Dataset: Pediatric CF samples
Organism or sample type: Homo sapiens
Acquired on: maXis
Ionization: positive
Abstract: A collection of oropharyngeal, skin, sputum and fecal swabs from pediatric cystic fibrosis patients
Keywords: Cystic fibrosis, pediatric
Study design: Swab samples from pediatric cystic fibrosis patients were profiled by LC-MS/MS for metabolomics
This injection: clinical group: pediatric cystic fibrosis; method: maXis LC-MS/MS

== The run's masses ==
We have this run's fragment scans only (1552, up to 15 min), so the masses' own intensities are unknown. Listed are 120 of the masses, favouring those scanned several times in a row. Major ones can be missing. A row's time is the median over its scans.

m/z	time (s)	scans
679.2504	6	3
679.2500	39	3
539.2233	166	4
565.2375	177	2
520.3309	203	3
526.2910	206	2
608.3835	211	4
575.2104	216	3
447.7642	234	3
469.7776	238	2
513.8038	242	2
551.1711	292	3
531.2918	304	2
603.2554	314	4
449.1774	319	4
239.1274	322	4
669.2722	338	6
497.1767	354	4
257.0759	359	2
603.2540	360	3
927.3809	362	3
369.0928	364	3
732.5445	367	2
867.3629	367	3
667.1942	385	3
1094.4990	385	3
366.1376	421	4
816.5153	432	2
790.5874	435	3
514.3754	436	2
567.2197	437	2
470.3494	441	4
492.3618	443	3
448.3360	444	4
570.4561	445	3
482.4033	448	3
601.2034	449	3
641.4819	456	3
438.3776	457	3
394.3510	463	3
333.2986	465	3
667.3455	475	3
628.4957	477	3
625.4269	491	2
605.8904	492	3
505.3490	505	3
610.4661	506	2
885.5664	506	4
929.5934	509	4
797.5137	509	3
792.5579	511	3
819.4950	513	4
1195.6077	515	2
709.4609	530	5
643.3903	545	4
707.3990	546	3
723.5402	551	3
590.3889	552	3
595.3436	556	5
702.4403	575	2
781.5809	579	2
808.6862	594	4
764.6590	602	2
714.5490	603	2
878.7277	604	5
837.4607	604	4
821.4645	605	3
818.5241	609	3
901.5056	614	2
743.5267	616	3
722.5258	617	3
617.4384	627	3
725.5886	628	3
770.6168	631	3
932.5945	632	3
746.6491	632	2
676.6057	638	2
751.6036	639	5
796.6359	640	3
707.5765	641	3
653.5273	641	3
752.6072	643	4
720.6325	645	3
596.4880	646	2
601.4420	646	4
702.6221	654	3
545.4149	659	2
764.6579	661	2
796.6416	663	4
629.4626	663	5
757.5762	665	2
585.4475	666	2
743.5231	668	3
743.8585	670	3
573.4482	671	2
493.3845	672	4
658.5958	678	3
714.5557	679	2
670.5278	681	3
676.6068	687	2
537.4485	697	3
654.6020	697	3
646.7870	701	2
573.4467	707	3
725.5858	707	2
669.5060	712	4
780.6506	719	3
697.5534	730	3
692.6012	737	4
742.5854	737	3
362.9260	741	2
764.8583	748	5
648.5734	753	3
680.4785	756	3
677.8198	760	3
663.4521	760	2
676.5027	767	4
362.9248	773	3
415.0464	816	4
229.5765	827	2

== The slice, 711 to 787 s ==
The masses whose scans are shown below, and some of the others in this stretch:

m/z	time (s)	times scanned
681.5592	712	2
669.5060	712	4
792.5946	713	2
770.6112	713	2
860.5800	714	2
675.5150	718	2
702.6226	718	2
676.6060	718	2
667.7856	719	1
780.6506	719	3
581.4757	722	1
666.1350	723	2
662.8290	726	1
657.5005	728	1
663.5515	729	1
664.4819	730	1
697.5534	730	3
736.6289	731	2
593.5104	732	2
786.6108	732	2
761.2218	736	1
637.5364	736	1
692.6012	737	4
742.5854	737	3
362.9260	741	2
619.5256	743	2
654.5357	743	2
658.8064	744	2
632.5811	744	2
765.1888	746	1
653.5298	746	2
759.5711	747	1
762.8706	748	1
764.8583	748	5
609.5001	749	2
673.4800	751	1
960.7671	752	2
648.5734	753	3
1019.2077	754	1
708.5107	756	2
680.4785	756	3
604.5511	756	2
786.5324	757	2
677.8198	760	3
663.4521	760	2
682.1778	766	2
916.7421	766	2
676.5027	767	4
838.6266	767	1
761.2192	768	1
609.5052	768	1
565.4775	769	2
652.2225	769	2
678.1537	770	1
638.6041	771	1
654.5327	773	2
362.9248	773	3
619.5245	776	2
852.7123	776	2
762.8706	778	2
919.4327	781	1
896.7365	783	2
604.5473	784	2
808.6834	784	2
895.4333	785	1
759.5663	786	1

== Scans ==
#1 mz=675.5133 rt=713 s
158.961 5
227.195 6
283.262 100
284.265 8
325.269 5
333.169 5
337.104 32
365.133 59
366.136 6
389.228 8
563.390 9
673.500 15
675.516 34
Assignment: Ranked ion formulas (unconfirmed): C39H72NaO7+, score 0.15.

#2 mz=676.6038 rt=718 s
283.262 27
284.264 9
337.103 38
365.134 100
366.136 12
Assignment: Ion formula probably C39H82NO7+.

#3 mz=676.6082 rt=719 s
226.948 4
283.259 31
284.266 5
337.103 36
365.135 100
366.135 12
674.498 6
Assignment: Ion formula probably C39H82NO7+.

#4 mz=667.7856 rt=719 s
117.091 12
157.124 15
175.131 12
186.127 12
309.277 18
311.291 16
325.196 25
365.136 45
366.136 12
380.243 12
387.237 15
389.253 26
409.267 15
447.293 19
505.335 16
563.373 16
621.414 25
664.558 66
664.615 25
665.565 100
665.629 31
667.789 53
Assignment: Low-mass fragments fit 117.091 C6H13O2+.

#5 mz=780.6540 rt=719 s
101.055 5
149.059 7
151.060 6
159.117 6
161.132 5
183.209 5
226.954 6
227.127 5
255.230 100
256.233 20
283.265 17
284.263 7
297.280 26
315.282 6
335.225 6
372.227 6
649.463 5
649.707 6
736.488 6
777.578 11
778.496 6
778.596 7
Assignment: Low-mass fragments fit 161.132 C12H17+, 159.117 C12H15+.

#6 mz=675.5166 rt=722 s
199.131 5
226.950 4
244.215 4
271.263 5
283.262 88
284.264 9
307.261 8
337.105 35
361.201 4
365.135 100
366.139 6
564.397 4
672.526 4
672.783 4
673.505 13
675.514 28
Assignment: Ranked ion formulas (unconfirmed): C39H72NaO7+, score 0.09.

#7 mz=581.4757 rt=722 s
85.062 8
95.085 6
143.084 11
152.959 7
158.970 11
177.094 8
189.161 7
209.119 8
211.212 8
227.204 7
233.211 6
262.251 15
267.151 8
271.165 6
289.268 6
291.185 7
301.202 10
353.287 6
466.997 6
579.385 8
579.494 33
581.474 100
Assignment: Ion formula probably C33H66NaO6+. This ion alone may not settle the call.

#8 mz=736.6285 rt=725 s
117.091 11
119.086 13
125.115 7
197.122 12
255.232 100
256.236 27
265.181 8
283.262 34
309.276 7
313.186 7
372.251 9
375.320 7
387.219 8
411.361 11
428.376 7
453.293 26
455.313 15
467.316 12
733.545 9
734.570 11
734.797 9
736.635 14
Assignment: Low-mass fragments fit 119.086 C9H11+, 117.091 C6H13O2+.

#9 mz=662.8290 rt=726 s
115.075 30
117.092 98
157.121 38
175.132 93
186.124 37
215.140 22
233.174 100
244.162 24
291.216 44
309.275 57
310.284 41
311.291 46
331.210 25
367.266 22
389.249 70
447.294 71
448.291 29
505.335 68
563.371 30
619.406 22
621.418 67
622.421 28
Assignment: Low-mass fragments fit 115.075 C6H11O2+.

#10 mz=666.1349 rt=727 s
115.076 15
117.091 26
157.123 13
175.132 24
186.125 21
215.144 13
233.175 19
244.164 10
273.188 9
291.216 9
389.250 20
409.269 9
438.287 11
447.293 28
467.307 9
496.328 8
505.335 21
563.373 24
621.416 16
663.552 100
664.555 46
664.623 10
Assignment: Low-mass fragments fit 117.091 C6H13O2+, 115.076 C6H11O2+.

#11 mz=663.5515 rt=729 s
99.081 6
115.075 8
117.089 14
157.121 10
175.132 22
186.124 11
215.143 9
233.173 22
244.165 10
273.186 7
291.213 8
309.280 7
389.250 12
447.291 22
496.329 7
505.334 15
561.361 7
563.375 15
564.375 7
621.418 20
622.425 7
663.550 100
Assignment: Ion formula probably C41H75O6+. A better scan would help confirm this.

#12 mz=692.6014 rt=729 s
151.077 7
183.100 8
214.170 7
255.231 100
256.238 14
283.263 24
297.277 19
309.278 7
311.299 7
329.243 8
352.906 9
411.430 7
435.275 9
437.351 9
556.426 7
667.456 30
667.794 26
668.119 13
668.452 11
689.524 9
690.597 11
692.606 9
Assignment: Not annotated.

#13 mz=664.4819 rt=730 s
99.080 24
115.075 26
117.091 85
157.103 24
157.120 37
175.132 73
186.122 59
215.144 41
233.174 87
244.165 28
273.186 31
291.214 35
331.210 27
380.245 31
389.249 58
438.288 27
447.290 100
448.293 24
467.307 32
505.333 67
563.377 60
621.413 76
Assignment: Low-mass fragments fit 117.091 C6H13O2+, 115.075 C6H11O2+, 99.080 C6H11O+.

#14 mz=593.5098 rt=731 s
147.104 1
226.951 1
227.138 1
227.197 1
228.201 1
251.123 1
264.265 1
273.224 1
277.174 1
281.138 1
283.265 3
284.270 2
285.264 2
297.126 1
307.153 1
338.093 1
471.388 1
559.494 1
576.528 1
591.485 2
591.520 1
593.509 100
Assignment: Ion formula probably C35H70NaO5+. This ion alone may not settle the call.

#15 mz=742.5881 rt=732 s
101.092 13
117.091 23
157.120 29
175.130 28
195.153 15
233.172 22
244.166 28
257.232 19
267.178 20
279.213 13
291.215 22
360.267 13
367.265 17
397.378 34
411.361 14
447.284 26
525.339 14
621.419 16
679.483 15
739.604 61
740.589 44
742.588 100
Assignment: Low-mass fragments fit 117.091 C6H13O2+.

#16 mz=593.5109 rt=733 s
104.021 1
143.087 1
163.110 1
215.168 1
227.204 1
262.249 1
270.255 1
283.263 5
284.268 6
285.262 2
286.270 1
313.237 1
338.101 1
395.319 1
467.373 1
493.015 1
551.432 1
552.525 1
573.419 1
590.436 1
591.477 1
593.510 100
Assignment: Ion formula probably C35H70NaO5+. This ion alone may not settle the call.

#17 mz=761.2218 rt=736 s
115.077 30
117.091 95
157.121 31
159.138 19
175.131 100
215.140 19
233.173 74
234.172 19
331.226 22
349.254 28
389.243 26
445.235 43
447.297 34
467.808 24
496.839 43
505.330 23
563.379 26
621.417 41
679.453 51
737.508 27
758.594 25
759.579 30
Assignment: Low-mass fragments fit 159.138 C9H19O2+, 117.091 C6H13O2+.

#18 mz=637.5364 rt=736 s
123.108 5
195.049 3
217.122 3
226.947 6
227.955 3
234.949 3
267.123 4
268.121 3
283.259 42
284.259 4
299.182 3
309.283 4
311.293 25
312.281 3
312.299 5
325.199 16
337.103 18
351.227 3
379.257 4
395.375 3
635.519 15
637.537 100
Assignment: Ion formula probably C39H73O6+. A better scan would help confirm this.

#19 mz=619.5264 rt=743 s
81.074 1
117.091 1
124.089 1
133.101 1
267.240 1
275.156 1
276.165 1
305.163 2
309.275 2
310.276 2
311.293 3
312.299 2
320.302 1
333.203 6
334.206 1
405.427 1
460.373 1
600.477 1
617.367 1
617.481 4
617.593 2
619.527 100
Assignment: Ion formula probably C39H71O5+. A better scan would help confirm this.

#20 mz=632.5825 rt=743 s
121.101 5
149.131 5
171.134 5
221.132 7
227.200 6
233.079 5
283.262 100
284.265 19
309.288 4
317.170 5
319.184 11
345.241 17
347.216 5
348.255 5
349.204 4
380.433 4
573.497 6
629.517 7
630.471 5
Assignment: Tentatively CCCCCCCCCCCCCCCC(=O)OCCOCCOCCOCCOCCCCCCCCCCCCC or a related isomer (C37H74O6, [M+NH4]+). A better scan would help confirm this.
Peaks: 283.262 C18H35O2+; 227.200 C14H27O2+; 121.101 C9H13+
Ranked candidates for C37H74O6 [M+NH4]+: CCCCCCCCCCCCCCCC(=O)OCCOCCOCCOCCOCCCCCCCCCCCCC (0.32); none of these (0.68)

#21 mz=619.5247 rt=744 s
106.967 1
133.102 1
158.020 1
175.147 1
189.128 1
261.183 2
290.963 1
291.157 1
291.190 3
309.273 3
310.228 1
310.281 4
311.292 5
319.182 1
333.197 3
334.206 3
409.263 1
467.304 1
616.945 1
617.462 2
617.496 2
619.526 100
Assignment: Ion formula probably C39H71O5+. A better scan would help confirm this.

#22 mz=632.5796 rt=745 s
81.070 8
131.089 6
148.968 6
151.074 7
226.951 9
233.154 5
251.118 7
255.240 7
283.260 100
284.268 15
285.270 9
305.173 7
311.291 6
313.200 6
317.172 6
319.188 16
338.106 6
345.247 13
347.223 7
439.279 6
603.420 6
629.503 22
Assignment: Composition C37H78NO6+; not identified further. A better scan would help confirm this. Much of the strong signal is not assigned to this ion.

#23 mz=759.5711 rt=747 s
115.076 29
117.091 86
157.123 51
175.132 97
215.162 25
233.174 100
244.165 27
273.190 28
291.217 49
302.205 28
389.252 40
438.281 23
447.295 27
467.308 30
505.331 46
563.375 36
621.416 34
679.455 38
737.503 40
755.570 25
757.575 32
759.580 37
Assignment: Ion formula probably C44H80NaO8+. This ion alone may not settle the call.

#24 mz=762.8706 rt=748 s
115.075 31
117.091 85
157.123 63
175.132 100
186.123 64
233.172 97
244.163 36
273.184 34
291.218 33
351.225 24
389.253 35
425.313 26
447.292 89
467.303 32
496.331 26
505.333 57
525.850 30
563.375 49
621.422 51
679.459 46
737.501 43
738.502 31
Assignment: Low-mass fragments fit 157.123 C9H17O2+, 117.091 C6H13O2+.

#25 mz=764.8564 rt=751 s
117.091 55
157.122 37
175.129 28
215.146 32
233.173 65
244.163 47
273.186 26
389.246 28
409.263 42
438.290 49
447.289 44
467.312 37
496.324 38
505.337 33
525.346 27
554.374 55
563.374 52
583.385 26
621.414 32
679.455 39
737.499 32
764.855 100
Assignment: Low-mass fragments fit 157.122 C9H17O2+, 117.091 C6H13O2+.

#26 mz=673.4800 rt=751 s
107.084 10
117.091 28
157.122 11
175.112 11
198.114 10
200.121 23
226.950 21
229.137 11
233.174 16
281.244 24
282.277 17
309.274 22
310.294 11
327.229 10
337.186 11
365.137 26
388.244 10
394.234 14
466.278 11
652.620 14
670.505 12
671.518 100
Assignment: Low-mass fragments fit 157.122 C9H17O2+, 117.091 C6H13O2+.

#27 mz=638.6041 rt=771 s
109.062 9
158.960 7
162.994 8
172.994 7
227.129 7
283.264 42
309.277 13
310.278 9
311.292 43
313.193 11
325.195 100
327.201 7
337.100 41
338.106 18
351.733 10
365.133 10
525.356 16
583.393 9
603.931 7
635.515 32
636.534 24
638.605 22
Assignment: Ion formula probably C40H80NO4+. A better scan would help confirm this.

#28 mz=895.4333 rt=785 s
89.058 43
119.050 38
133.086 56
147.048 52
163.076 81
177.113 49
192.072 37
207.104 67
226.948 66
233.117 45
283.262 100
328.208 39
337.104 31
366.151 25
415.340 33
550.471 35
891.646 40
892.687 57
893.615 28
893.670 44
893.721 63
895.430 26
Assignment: Low-mass fragments fit 133.086 C6H13O3+.

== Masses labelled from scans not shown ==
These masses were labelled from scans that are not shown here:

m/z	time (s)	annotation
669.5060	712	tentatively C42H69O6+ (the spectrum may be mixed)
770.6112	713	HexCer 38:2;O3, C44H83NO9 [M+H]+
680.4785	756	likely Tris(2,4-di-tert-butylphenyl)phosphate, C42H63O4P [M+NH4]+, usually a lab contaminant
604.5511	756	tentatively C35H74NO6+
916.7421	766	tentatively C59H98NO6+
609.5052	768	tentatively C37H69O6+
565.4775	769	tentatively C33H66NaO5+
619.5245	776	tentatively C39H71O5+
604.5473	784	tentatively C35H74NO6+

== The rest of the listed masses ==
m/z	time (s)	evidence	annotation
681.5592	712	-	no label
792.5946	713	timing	probably [M+Na]+ of the molecule that gives 770.6112 (HexCer 38:2;O3)
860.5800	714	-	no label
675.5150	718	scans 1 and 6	no label
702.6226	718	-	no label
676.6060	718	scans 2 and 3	tentatively C39H82NO7+
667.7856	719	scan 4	no label
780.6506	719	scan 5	no label
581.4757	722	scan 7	tentatively C33H66NaO6+
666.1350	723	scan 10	no label
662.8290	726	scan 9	no label
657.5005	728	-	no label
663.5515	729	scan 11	tentatively C41H75O6+
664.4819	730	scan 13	no label
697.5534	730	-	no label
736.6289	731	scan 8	no label
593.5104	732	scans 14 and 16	tentatively C35H70NaO5+
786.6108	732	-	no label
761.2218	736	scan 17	no label
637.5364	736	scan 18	tentatively C39H73O6+
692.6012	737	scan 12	no label
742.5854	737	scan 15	no label
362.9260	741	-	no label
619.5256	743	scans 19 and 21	tentatively C39H71O5+
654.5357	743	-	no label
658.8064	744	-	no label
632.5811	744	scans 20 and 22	tentatively CCCCCCCCCCCCCCCC(=O)OCCOCCOCCOCCOCCCCCCCCCCCCC or an isomer, C37H74O6 [M+NH4]+, usually a lab contaminant
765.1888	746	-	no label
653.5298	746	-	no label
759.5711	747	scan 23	tentatively C44H80NaO8+
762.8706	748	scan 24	no label
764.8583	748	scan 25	no label
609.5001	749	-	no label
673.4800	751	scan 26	no label
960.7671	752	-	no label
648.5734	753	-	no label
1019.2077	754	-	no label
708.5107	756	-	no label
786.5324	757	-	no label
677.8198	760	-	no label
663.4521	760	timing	probably [M+H]+ of the molecule that gives 680.4785 (likely Tris(2,4-di-tert-butylphenyl)phosphate), usually a lab contaminant
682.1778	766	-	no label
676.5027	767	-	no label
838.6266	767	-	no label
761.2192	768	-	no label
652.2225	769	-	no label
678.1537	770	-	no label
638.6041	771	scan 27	tentatively C40H80NO4+
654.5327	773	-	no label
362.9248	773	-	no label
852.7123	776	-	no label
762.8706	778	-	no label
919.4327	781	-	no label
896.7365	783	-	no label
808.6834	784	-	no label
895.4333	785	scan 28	no label
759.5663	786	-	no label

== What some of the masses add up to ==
- At 713 s, 2 masses probably come from one molecule, HexCer 38:2;O3 (C44H83NO9): 770.6112 [M+H]+ and 792.5946 [M+Na]+.
- At 756 s, 2 masses probably come from one molecule, likely Tris(2,4-di-tert-butylphenyl)phosphate (C42H63O4P), usually a lab contaminant: 680.4785 [M+NH4]+ and 663.4521 [M+H]+.